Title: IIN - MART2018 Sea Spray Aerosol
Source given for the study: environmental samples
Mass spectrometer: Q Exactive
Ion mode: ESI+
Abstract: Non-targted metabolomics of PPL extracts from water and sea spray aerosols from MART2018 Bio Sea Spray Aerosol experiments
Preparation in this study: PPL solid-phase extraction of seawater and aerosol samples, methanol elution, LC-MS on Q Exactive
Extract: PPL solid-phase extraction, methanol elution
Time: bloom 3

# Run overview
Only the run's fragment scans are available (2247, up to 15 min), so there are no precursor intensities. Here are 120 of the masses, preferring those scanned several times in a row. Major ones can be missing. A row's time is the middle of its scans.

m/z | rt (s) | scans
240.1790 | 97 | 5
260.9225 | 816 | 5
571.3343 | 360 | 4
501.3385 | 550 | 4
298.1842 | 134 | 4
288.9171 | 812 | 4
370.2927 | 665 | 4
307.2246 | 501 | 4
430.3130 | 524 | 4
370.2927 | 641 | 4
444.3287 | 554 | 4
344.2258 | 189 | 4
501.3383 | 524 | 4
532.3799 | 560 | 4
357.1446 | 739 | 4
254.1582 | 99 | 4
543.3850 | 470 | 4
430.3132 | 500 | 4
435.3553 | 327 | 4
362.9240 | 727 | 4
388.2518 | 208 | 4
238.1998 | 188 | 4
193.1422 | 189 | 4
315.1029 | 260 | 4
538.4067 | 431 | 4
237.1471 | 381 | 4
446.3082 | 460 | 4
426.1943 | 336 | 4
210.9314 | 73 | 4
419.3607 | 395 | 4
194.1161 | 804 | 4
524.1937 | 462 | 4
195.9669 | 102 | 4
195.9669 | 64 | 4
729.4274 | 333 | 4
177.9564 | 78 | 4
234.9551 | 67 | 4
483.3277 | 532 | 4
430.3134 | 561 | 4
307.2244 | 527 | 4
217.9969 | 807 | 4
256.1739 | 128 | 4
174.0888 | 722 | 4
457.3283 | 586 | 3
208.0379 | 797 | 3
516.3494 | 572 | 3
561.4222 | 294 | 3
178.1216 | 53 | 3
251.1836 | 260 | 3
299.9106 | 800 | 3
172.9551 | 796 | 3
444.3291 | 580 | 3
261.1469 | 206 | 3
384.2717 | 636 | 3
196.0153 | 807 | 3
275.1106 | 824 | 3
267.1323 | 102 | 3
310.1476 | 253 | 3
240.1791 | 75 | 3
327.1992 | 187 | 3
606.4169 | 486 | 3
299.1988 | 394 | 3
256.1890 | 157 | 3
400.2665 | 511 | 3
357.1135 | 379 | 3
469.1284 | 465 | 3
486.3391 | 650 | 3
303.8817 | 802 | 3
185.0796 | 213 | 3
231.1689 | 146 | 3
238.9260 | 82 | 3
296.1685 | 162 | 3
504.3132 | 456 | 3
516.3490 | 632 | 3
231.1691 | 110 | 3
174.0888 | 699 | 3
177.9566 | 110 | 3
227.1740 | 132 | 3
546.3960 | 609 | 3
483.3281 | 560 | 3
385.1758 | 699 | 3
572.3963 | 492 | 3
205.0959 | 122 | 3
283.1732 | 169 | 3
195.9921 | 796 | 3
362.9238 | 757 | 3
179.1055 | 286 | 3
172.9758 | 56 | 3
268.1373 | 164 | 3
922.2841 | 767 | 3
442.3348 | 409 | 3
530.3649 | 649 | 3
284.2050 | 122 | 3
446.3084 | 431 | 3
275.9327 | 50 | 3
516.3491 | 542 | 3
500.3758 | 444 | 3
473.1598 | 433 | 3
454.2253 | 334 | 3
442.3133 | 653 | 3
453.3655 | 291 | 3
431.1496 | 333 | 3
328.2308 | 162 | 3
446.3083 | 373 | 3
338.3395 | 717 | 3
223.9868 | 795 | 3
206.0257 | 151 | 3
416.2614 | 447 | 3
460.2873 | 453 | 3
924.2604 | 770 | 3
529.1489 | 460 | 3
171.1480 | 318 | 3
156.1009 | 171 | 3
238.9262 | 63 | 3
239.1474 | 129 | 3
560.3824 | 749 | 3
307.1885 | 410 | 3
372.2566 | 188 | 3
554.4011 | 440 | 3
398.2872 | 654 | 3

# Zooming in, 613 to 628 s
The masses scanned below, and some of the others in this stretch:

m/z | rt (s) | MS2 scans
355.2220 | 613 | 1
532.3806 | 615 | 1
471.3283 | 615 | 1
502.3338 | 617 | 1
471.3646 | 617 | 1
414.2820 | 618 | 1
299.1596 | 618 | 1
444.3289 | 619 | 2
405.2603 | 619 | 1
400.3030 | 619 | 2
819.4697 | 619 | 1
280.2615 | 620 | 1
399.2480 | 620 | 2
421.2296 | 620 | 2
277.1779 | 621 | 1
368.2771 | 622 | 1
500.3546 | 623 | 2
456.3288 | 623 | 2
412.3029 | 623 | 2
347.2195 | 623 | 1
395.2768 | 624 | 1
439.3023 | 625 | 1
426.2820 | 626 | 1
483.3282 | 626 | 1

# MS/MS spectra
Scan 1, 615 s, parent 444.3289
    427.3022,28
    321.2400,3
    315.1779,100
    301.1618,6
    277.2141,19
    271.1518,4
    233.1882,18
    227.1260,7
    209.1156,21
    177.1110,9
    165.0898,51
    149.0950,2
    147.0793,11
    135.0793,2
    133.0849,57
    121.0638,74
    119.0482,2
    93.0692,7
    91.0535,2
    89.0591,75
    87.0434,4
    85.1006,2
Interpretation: Likely CC(C)(C)CC(C)(C)c1ccc(OCCOCCOCCOCCOCCO)cc1 (C24H42O6, [M+NH4]+). Class: Benzene and substituted derivatives.
Peak formulas, by exact mass:
- m/z 427.3022 C24H43O6+
- m/z 315.1779 C16H27O6+
- m/z 301.1618 C15H25O6+
- m/z 271.1518 C14H23O5+
- m/z 233.1882 C16H25O+
- m/z 227.1260 C12H19O4+
- m/z 209.1156 C12H17O3+
- m/z 165.0898 C10H13O2+
- m/z 147.0793 C10H11O+
- m/z 121.0638 C8H9O+
- m/z 93.0692 C7H9+
- m/z 87.0434 C4H7O2+
Chance of each structure for C24H42O6 [M+NH4]+:
- CC(C)(C)CC(C)(C)c1ccc(OCCOCCOCCOCCOCCO)cc1: 76%
- something else: 24%

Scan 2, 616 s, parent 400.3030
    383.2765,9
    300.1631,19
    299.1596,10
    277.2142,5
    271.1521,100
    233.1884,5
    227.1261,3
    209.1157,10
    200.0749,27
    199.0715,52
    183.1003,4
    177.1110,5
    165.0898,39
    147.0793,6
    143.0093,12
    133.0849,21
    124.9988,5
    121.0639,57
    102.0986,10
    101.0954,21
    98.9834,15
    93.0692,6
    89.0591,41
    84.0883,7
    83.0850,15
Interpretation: [M+NH4]+ of C22H38O5; a weak lead is Triton X-45(n=4), CC(C)(C)CC(C)(C)c1ccc(OCCOCCOCCOCCO)cc1 or something close to it.
Peak formulas, by exact mass:
- m/z 383.2765 C22H39O5+
- m/z 271.1521 C14H23O5+
- m/z 209.1157 C12H17O3+
- m/z 183.1003 C10H15O3+
- m/z 165.0898 C10H13O2+
- m/z 147.0793 C10H11O+
- m/z 121.0639 C8H9O+
- m/z 101.0954 C6H13O+
- m/z 93.0692 C7H9+
- m/z 83.0850 C6H11+
Chance of each structure for C22H38O5 [M+NH4]+:
- Triton X-45(n=4), CC(C)(C)CC(C)(C)c1ccc(OCCOCCOCCOCCO)cc1: 35%
- something else: 65%

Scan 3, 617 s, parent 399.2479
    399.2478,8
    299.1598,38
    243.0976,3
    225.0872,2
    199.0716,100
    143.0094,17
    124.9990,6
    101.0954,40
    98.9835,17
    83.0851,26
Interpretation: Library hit: Tri(butoxyethyl)phosphate; C18H39O7P; [M+H]+; CCCCOCCOP(=O)(OCCOCCCC)OCCOCCCC. Belongs to Organic phosphoric acids and derivatives.
Peak formulas, by exact mass:
- m/z 399.2478 C18H40O7P+ precursor
- m/z 299.1598 C12H28O6P+
- m/z 243.0976 C8H20O6P+
- m/z 225.0872 C8H18O5P+
- m/z 199.0716 C6H16O5P+
- m/z 143.0094 C2H8O5P+
- m/z 124.9990 C2H6O4P+
- m/z 101.0954 C6H13O+
- m/z 98.9835 H4O4P+
- m/z 83.0851 C6H11+

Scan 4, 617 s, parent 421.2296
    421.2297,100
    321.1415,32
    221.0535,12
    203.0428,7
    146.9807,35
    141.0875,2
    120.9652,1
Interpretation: Elutes with scan 3, and the two masses fit one molecule, C18H39O7P, as [M+H]+ there and [M+Na]+ here. That would make the ion C18H39NaO7P+.
Peak formulas, by exact mass:
- m/z 421.2297 C18H39NaO7P+ precursor
- m/z 321.1415 C12H27NaO6P+
- m/z 221.0535 C6H15NaO5P+
- m/z 203.0428 C6H13NaO4P+
- m/z 146.9807 C2H5NaO4P+
- m/z 141.0875 C6H14NaO2+

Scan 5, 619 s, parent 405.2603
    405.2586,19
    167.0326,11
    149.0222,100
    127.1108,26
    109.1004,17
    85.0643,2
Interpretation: C24H37O5+; most likely C24H36O5 as [M+H]+. No structure assigned. Class: Benzene and substituted derivatives.
Peak formulas, by exact mass:
- m/z 405.2586 C24H37O5+ precursor
- m/z 167.0326 C8H7O4+
- m/z 149.0222 C8H5O3+
- m/z 127.1108 C8H15O+
- m/z 109.1004 C8H13+
Chance of each structure for C24H36O5 [M+H]+:
- 2-O-octanoyl 1-O-octyl benzene-1,2-dicarboxylate, CCCCCCCCOC(=O)c1ccccc1C(=O)OC(=O)CCCCCCC: 7%
- CCCCC(CC)COC(=O)c1ccccc1C(=O)OCC(CC)CCC(C)=O (in silico): 5%
- CCCCCCCCOC(=O)c1ccccc1C(=O)OCCCCCCCC=O (in silico): 3%
- something else: 85%

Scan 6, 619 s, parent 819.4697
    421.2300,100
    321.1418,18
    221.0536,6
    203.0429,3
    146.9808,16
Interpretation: Appears at about the same time as scan 3, and together they fit one molecule, C18H39O7P, as [M+H]+ there and [2M+Na]+ here. That would make the ion C36H78NaO14P2+.
Peak formulas, by exact mass:
- m/z 421.2300 C18H39NaO7P+
- m/z 321.1418 C12H27NaO6P+
- m/z 221.0536 C6H15NaO5P+

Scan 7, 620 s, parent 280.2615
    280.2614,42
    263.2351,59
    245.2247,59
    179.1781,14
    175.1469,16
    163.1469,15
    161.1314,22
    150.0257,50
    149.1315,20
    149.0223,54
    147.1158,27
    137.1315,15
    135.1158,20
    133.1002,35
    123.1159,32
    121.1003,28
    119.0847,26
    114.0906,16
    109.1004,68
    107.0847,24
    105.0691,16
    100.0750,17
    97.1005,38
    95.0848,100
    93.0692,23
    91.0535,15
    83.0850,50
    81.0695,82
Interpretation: The ion is C18H34NO+.
Peak formulas, by exact mass:
- m/z 280.2614 C18H34NO+ precursor
- m/z 263.2351 C18H31O+
- m/z 245.2247 C18H29+
- m/z 179.1781 C13H23+
- m/z 163.1469 C12H19+
- m/z 149.1315 C11H17+
- m/z 147.1158 C11H15+
- m/z 137.1315 C10H17+
- m/z 135.1158 C10H15+
- m/z 133.1002 C10H13+
- m/z 123.1159 C9H15+
- m/z 121.1003 C9H13+
- m/z 119.0847 C9H11+
- m/z 114.0906 C6H12NO+
- m/z 109.1004 C8H13+
- m/z 107.0847 C8H11+
- m/z 105.0691 C8H9+
- m/z 100.0750 C5H10NO+
- m/z 97.1005 C7H13+
- m/z 95.0848 C7H11+
- m/z 93.0692 C7H9+
- m/z 91.0535 C7H7+
- m/z 83.0850 C6H11+
- m/z 81.0695 C6H9+

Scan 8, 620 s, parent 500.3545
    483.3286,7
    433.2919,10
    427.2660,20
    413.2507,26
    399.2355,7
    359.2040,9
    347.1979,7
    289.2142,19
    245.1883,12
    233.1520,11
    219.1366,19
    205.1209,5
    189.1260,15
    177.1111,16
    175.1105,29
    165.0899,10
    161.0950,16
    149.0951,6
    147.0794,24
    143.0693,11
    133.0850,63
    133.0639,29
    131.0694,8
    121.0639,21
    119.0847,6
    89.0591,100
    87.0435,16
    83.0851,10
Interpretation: C27H50NO7+; most likely C27H46O7 as [M+NH4]+. No structure assigned. Class: Benzene and substituted derivatives.
Peak formulas, by exact mass:
- m/z 483.3286 C27H47O7+
- m/z 433.2919 C26H41O5+
- m/z 427.2660 C23H39O7+
- m/z 413.2507 C22H37O7+
- m/z 399.2355 C21H35O7+
- m/z 359.2040 C18H31O7+
- m/z 245.1883 C17H25O+
- m/z 233.1520 C15H21O2+
- m/z 219.1366 C14H19O2+
- m/z 205.1209 C13H17O2+
- m/z 189.1260 C13H17O+
- m/z 175.1105 C12H15O+
- m/z 165.0899 C10H13O2+
- m/z 161.0950 C11H13O+
- m/z 149.0951 C10H13O+
- m/z 147.0794 C10H11O+
- m/z 143.0693 C7H11O3+
- m/z 133.0639 C9H9O+
- m/z 131.0694 C6H11O3+
- m/z 121.0639 C8H9O+
- m/z 119.0847 C9H11+
- m/z 87.0435 C4H7O2+
- m/z 83.0851 C6H11+

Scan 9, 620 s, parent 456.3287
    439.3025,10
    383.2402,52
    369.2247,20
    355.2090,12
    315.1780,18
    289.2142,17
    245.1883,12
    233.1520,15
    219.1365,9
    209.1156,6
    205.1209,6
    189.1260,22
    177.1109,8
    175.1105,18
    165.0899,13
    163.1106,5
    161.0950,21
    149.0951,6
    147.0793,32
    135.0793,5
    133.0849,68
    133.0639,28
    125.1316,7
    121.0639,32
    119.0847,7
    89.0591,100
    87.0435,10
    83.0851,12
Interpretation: C25H46NO6+; most likely C25H42O6 as [M+NH4]+. No structure assigned.
Peak formulas, by exact mass:
- m/z 439.3025 C25H43O6+
- m/z 383.2402 C21H35O6+
- m/z 369.2247 C20H33O6+
- m/z 355.2090 C19H31O6+
- m/z 315.1780 C16H27O6+
- m/z 245.1883 C17H25O+
- m/z 233.1520 C15H21O2+
- m/z 219.1365 C14H19O2+
- m/z 209.1156 C12H17O3+
- m/z 205.1209 C13H17O2+
- m/z 189.1260 C13H17O+
- m/z 175.1105 C12H15O+
- m/z 165.0899 C10H13O2+
- m/z 163.1106 C11H15O+
- m/z 161.0950 C11H13O+
- m/z 149.0951 C10H13O+
- m/z 147.0793 C10H11O+
- m/z 135.0793 C9H11O+
- m/z 133.0639 C9H9O+
- m/z 125.1316 C9H17+
- m/z 121.0639 C8H9O+
- m/z 119.0847 C9H11+
- m/z 87.0435 C4H7O2+
- m/z 83.0851 C6H11+

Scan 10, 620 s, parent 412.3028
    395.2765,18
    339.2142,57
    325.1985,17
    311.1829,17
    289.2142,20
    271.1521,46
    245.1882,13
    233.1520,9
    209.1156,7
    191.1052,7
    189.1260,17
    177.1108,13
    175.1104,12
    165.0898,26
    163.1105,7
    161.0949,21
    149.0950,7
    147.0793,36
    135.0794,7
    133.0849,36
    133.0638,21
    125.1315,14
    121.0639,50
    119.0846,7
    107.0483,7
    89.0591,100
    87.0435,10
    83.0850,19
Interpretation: The ion is C23H42NO5+.
Peak formulas, by exact mass:
- m/z 395.2765 C23H39O5+
- m/z 339.2142 C19H31O5+
- m/z 325.1985 C18H29O5+
- m/z 311.1829 C17H27O5+
- m/z 271.1521 C14H23O5+
- m/z 209.1156 C12H17O3+
- m/z 191.1052 C12H15O2+
- m/z 189.1260 C13H17O+
- m/z 175.1104 C12H15O+
- m/z 165.0898 C10H13O2+
- m/z 163.1105 C11H15O+
- m/z 161.0949 C11H13O+
- m/z 149.0950 C10H13O+
- m/z 147.0793 C10H11O+
- m/z 135.0794 C9H11O+
- m/z 133.0638 C9H9O+
- m/z 125.1315 C9H17+
- m/z 121.0639 C8H9O+
- m/z 119.0846 C9H11+
- m/z 107.0483 C7H7O+
- m/z 87.0435 C4H7O2+
- m/z 83.0850 C6H11+

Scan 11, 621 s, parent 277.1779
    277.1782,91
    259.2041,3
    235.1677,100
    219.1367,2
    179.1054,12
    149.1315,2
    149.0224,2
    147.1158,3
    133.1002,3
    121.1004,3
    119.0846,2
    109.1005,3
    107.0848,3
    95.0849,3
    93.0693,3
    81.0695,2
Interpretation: C17H25O3+; most likely C17H24O3 as [M+H]+. No structure assigned.
Peak formulas, by exact mass:
- m/z 277.1782 C17H25O3+ precursor
- m/z 235.1677 C15H23O2+
- m/z 179.1054 C11H15O2+
Chance of each structure for C17H24O3 [M+H]+:
- (3,6-ditert-butyl-2-formylphenyl) acetate, CC(=O)Oc1c(C(C)(C)C)ccc(C(C)(C)C)c1C=O: 9%
- (2,6-ditert-butyl-4-formylphenyl) acetate, CC(=O)Oc1c(C(C)(C)C)cc(C=O)cc1C(C)(C)C: 4%
- CC(=O)OC=C1C=C(C(C)(C)C)C(=O)C(C(C)(C)C)=C1: 3%
- something else: 84%

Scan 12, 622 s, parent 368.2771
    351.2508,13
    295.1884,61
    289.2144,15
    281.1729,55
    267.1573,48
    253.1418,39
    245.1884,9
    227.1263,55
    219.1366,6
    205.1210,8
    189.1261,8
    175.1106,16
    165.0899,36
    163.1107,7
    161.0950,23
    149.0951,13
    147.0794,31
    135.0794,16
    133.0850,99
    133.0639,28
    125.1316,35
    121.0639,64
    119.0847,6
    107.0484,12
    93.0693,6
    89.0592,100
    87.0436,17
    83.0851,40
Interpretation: C21H38NO4+; most likely C21H34O4 as [M+NH4]+. No structure assigned.
Peak formulas, by exact mass:
- m/z 351.2508 C21H35O4+
- m/z 295.1884 C17H27O4+
- m/z 289.2144 C19H29O2+
- m/z 281.1729 C16H25O4+
- m/z 267.1573 C15H23O4+
- m/z 253.1418 C14H21O4+
- m/z 227.1263 C12H19O4+
- m/z 189.1261 C13H17O+
- m/z 175.1106 C12H15O+
- m/z 165.0899 C10H13O2+
- m/z 163.1107 C11H15O+
- m/z 161.0950 C11H13O+
- m/z 149.0951 C10H13O+
- m/z 147.0794 C10H11O+
- m/z 135.0794 C9H11O+
- m/z 133.0639 C9H9O+
- m/z 125.1316 C9H17+
- m/z 121.0639 C8H9O+
- m/z 119.0847 C9H11+
- m/z 107.0484 C7H7O+
- m/z 93.0693 C7H9+
- m/z 87.0436 C4H7O2+
- m/z 83.0851 C6H11+

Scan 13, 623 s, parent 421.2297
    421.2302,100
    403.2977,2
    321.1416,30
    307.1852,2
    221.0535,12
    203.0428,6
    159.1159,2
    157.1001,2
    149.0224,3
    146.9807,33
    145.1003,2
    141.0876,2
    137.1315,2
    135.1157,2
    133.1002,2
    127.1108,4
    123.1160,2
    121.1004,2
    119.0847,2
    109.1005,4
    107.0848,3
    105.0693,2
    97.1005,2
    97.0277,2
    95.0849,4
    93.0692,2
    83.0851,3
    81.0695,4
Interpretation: Comes out with scan 3, and the two masses fit one molecule, C18H39O7P, as [M+H]+ there and [M+Na]+ here. The ion is then C18H39NaO7P+.
Peak formulas, by exact mass:
- m/z 421.2302 C18H39NaO7P+ precursor
- m/z 321.1416 C12H27NaO6P+
- m/z 221.0535 C6H15NaO5P+
- m/z 203.0428 C6H13NaO4P+
- m/z 159.1159 C12H15+
- m/z 157.1001 C12H13+
- m/z 146.9807 C2H5NaO4P+
- m/z 145.1003 C11H13+
- m/z 141.0876 C6H14NaO2+
- m/z 137.1315 C10H17+
- m/z 135.1157 C10H15+
- m/z 133.1002 C10H13+
- m/z 127.1108 C8H15O+
- m/z 123.1160 C9H15+
- m/z 121.1004 C9H13+
- m/z 119.0847 C9H11+
- m/z 109.1005 C8H13+
- m/z 107.0848 C8H11+
- m/z 105.0693 C8H9+
- m/z 97.1005 C7H13+
- m/z 97.0277 C5H5O2+
- m/z 95.0849 C7H11+
- m/z 93.0692 C7H9+
- m/z 83.0851 C6H11+
- m/z 81.0695 C6H9+
Chance of each structure for C18H39O7P [M+Na]+:
- Tri(butoxyethyl)phosphate, CCCCOCCOP(=O)(OCCOCCCC)OCCOCCCC: 16%
- something else: 84%

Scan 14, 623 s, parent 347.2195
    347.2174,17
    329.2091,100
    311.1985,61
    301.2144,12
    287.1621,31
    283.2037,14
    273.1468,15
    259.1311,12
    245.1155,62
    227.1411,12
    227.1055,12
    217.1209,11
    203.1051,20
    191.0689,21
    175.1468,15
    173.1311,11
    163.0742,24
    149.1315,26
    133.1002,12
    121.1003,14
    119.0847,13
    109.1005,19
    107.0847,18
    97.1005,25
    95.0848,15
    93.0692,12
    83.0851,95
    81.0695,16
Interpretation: The ion is C21H31O4+.
Peak formulas, by exact mass:
- m/z 347.2174 C21H31O4+ precursor
- m/z 329.2091 C21H29O3+
- m/z 311.1985 C21H27O2+
- m/z 301.2144 C20H29O2+
- m/z 287.1621 C18H23O3+
- m/z 283.2037 C20H27O+
- m/z 273.1468 C17H21O3+
- m/z 259.1311 C16H19O3+
- m/z 245.1155 C15H17O3+
- m/z 227.1411 C16H19O+
- m/z 217.1209 C14H17O2+
- m/z 203.1051 C13H15O2+
- m/z 191.0689 C11H11O3+
- m/z 175.1468 C13H19+
- m/z 173.1311 C13H17+
- m/z 163.0742 C10H11O2+
- m/z 149.1315 C11H17+
- m/z 133.1002 C10H13+
- m/z 121.1003 C9H13+
- m/z 119.0847 C9H11+
- m/z 109.1005 C8H13+
- m/z 107.0847 C8H11+
- m/z 97.1005 C7H13+
- m/z 95.0848 C7H11+
- m/z 93.0692 C7H9+
- m/z 83.0851 C6H11+
- m/z 81.0695 C6H9+

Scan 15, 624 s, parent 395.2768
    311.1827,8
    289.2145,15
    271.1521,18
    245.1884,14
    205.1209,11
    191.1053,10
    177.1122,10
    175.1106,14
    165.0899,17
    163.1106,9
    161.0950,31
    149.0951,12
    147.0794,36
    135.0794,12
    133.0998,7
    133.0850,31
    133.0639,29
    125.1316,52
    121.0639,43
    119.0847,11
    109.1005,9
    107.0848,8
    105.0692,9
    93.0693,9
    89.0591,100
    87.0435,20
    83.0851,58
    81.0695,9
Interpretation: The ion is C23H39O5+.
Peak formulas, by exact mass:
- m/z 311.1827 C17H27O5+
- m/z 289.2145 C19H29O2+
- m/z 271.1521 C14H23O5+
- m/z 245.1884 C17H25O+
- m/z 205.1209 C13H17O2+
- m/z 191.1053 C12H15O2+
- m/z 175.1106 C12H15O+
- m/z 165.0899 C10H13O2+
- m/z 163.1106 C11H15O+
- m/z 161.0950 C11H13O+
- m/z 149.0951 C10H13O+
- m/z 147.0794 C10H11O+
- m/z 135.0794 C9H11O+
- m/z 133.0998 C10H13+
- m/z 133.0639 C9H9O+
- m/z 125.1316 C9H17+
- m/z 121.0639 C8H9O+
- m/z 119.0847 C9H11+
- m/z 109.1005 C8H13+
- m/z 107.0848 C8H11+
- m/z 105.0692 C8H9+
- m/z 93.0693 C7H9+
- m/z 87.0435 C4H7O2+
- m/z 83.0851 C6H11+
- m/z 81.0695 C6H9+

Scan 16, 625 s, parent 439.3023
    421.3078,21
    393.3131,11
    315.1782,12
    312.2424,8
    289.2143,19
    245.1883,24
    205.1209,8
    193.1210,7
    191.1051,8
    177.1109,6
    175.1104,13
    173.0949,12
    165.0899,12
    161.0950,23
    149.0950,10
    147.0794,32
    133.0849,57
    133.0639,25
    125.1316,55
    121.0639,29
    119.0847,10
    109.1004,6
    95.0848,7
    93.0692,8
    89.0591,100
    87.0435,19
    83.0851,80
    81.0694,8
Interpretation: C25H43O6+; most likely C25H42O6 as [M+H]+. No structure assigned.
Peak formulas, by exact mass:
- m/z 315.1782 C16H27O6+
- m/z 289.2143 C19H29O2+
- m/z 245.1883 C17H25O+
- m/z 205.1209 C13H17O2+
- m/z 193.1210 C12H17O2+
- m/z 191.1051 C12H15O2+
- m/z 175.1104 C12H15O+
- m/z 173.0949 C12H13O+
- m/z 165.0899 C10H13O2+
- m/z 161.0950 C11H13O+
- m/z 149.0950 C10H13O+
- m/z 147.0794 C10H11O+
- m/z 133.0639 C9H9O+
- m/z 125.1316 C9H17+
- m/z 121.0639 C8H9O+
- m/z 119.0847 C9H11+
- m/z 109.1004 C8H13+
- m/z 95.0848 C7H11+
- m/z 93.0692 C7H9+
- m/z 87.0435 C4H7O2+
- m/z 83.0851 C6H11+
- m/z 81.0694 C6H9+

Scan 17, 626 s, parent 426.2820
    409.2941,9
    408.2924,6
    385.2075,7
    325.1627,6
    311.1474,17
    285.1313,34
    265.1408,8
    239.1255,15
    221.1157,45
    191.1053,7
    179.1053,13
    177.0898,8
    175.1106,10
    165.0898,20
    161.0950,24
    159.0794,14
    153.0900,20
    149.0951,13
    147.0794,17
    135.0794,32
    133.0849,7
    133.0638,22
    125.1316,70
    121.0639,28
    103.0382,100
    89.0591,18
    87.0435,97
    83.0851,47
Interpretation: Best ion formula, uncertain: C23H40NO6+.
Peak formulas, by exact mass:
- m/z 325.1627 C17H25O6+
- m/z 311.1474 C16H23O6+
- m/z 285.1313 C14H21O6+
- m/z 265.1408 C15H21O4+
- m/z 239.1255 C13H19O4+
- m/z 221.1157 C13H17O3+
- m/z 191.1053 C12H15O2+
- m/z 179.1053 C11H15O2+
- m/z 177.0898 C11H13O2+
- m/z 175.1106 C12H15O+
- m/z 165.0898 C10H13O2+
- m/z 161.0950 C11H13O+
- m/z 159.0794 C11H11O+
- m/z 153.0900 C9H13O2+
- m/z 149.0951 C10H13O+
- m/z 147.0794 C10H11O+
- m/z 135.0794 C9H11O+
- m/z 133.0638 C9H9O+
- m/z 125.1316 C9H17+
- m/z 121.0639 C8H9O+
- m/z 103.0382 C4H7O3+
- m/z 87.0435 C4H7O2+
- m/z 83.0851 C6H11+

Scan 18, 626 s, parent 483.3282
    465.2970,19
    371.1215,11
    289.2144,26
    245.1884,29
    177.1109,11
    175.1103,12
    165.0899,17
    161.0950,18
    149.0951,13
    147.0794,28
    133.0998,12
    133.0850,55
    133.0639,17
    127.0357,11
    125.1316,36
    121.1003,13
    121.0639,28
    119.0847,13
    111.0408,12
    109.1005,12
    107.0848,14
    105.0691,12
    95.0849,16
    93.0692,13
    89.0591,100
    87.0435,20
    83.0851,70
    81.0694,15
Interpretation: Comes out with scan 8, and the two masses fit one molecule, C27H46O7, as [M+NH4]+ there and [M+H]+ here. That would make the ion C27H47O7+.
Peak formulas, by exact mass:
- m/z 289.2144 C19H29O2+
- m/z 245.1884 C17H25O+
- m/z 175.1103 C12H15O+
- m/z 165.0899 C10H13O2+
- m/z 161.0950 C11H13O+
- m/z 149.0951 C10H13O+
- m/z 147.0794 C10H11O+
- m/z 133.0998 C10H13+
- m/z 133.0639 C9H9O+
- m/z 125.1316 C9H17+
- m/z 121.1003 C9H13+
- m/z 121.0639 C8H9O+
- m/z 119.0847 C9H11+
- m/z 109.1005 C8H13+
- m/z 107.0848 C8H11+
- m/z 105.0691 C8H9+
- m/z 95.0849 C7H11+
- m/z 93.0692 C7H9+
- m/z 87.0435 C4H7O2+
- m/z 83.0851 C6H11+
- m/z 81.0694 C6H9+

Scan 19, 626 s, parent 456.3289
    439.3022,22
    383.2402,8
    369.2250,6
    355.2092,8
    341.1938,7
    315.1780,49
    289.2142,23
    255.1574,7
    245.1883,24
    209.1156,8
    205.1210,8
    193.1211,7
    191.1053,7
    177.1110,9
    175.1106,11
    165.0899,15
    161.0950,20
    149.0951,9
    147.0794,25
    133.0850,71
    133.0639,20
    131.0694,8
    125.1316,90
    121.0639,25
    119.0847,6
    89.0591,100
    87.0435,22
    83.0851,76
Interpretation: C25H46NO6+; most likely C25H42O6 as [M+NH4]+. No structure assigned.
Peak formulas, by exact mass:
- m/z 439.3022 C25H43O6+
- m/z 383.2402 C21H35O6+
- m/z 369.2250 C20H33O6+
- m/z 355.2092 C19H31O6+
- m/z 341.1938 C18H29O6+
- m/z 315.1780 C16H27O6+
- m/z 255.1574 C14H23O4+
- m/z 245.1883 C17H25O+
- m/z 209.1156 C12H17O3+
- m/z 205.1210 C13H17O2+
- m/z 193.1211 C12H17O2+
- m/z 191.1053 C12H15O2+
- m/z 175.1106 C12H15O+
- m/z 165.0899 C10H13O2+
- m/z 161.0950 C11H13O+
- m/z 149.0951 C10H13O+
- m/z 147.0794 C10H11O+
- m/z 133.0639 C9H9O+
- m/z 131.0694 C6H11O3+
- m/z 125.1316 C9H17+
- m/z 121.0639 C8H9O+
- m/z 119.0847 C9H11+
- m/z 87.0435 C4H7O2+
- m/z 83.0851 C6H11+

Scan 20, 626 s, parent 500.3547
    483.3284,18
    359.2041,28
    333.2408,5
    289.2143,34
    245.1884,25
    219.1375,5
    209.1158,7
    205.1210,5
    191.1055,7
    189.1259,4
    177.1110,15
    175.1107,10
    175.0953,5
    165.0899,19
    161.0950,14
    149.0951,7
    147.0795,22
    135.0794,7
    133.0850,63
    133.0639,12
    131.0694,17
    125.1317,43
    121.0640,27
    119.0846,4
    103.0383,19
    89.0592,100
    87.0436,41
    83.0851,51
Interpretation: C27H50NO7+; most likely C27H46O7 as [M+NH4]+. No structure assigned. Class: Benzene and substituted derivatives.
Peak formulas, by exact mass:
- m/z 483.3284 C27H47O7+
- m/z 359.2041 C18H31O7+
- m/z 245.1884 C17H25O+
- m/z 219.1375 C14H19O2+
- m/z 209.1158 C12H17O3+
- m/z 205.1210 C13H17O2+
- m/z 191.1055 C12H15O2+
- m/z 189.1259 C13H17O+
- m/z 175.1107 C12H15O+
- m/z 175.0953 C8H15O4+
- m/z 165.0899 C10H13O2+
- m/z 161.0950 C11H13O+
- m/z 149.0951 C10H13O+
- m/z 147.0795 C10H11O+
- m/z 135.0794 C9H11O+
- m/z 133.0639 C9H9O+
- m/z 131.0694 C6H11O3+
- m/z 125.1317 C9H17+
- m/z 121.0640 C8H9O+
- m/z 119.0846 C9H11+
- m/z 103.0383 C4H7O3+
- m/z 87.0436 C4H7O2+
- m/z 83.0851 C6H11+

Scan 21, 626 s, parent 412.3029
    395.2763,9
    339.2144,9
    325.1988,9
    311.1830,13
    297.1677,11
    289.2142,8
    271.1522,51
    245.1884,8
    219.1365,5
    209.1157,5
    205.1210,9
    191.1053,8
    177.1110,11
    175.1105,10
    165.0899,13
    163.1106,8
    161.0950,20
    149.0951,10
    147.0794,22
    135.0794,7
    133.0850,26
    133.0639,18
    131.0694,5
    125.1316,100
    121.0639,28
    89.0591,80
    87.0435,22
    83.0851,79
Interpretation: The ion is C23H42NO5+.
Peak formulas, by exact mass:
- m/z 395.2763 C23H39O5+
- m/z 339.2144 C19H31O5+
- m/z 325.1988 C18H29O5+
- m/z 311.1830 C17H27O5+
- m/z 297.1677 C16H25O5+
- m/z 271.1522 C14H23O5+
- m/z 219.1365 C14H19O2+
- m/z 209.1157 C12H17O3+
- m/z 205.1210 C13H17O2+
- m/z 191.1053 C12H15O2+
- m/z 175.1105 C12H15O+
- m/z 165.0899 C10H13O2+
- m/z 163.1106 C11H15O+
- m/z 161.0950 C11H13O+
- m/z 149.0951 C10H13O+
- m/z 147.0794 C10H11O+
- m/z 135.0794 C9H11O+
- m/z 133.0639 C9H9O+
- m/z 131.0694 C6H11O3+
- m/z 125.1316 C9H17+
- m/z 121.0639 C8H9O+
- m/z 87.0435 C4H7O2+
- m/z 83.0851 C6H11+

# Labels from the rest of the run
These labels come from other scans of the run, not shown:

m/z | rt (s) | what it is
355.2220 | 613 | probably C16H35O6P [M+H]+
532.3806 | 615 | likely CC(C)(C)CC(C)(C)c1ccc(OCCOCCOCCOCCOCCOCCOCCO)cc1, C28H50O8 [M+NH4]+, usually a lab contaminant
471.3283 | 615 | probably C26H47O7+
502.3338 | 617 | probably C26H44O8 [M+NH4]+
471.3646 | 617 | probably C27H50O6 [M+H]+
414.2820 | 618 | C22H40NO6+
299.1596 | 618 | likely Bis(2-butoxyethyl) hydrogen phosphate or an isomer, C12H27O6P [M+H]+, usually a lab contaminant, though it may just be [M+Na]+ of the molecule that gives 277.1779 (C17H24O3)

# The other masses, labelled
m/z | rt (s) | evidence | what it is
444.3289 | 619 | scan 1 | likely CC(C)(C)CC(C)(C)c1ccc(OCCOCCOCCOCCOCCO)cc1, C24H42O6 [M+NH4]+, usually a lab contaminant
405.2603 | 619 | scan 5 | probably C24H36O5 [M+H]+
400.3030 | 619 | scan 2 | tentatively Triton X-45(n=4) or an isomer, C22H38O5 [M+NH4]+, usually a lab contaminant
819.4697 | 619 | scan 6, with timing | probably [2M+Na]+ of the molecule that gives 399.2480 (putatively Tri(butoxyethyl)phosphate), usually a lab contaminant
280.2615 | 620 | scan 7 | C18H34NO+
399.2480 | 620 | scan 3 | putatively Tri(butoxyethyl)phosphate, C18H39O7P [M+H]+, usually a lab contaminant
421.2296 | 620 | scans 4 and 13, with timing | probably [M+Na]+ of the molecule that gives 399.2480 (putatively Tri(butoxyethyl)phosphate), usually a lab contaminant
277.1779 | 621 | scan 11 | probably C17H24O3 [M+H]+
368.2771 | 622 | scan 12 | probably C21H34O4 [M+NH4]+
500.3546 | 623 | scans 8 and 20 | probably C27H46O7 [M+NH4]+
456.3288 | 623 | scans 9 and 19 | probably C25H42O6 [M+NH4]+
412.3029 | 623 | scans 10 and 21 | C23H42NO5+
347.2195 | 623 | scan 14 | C21H31O4+
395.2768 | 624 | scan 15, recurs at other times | C23H39O5+ (perhaps background, or a peak's tail)
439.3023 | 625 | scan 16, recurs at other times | probably C25H42O6 [M+H]+ (perhaps background, or a peak's tail)
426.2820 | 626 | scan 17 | tentatively C23H40NO6+
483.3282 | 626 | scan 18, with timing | probably [M+H]+ of the molecule that gives 500.3546 (C27H46O7)

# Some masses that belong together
- At 620 s, 3 masses probably come from one molecule, putatively Tri(butoxyethyl)phosphate (C18H39O7P), usually a lab contaminant: 399.2480 [M+H]+, 421.2296 [M+Na]+ and 819.4697 [2M+Na]+.
- At 623 s, 2 masses probably come from one molecule, C27H46O7: 500.3546 [M+NH4]+ and 483.3282 [M+H]+.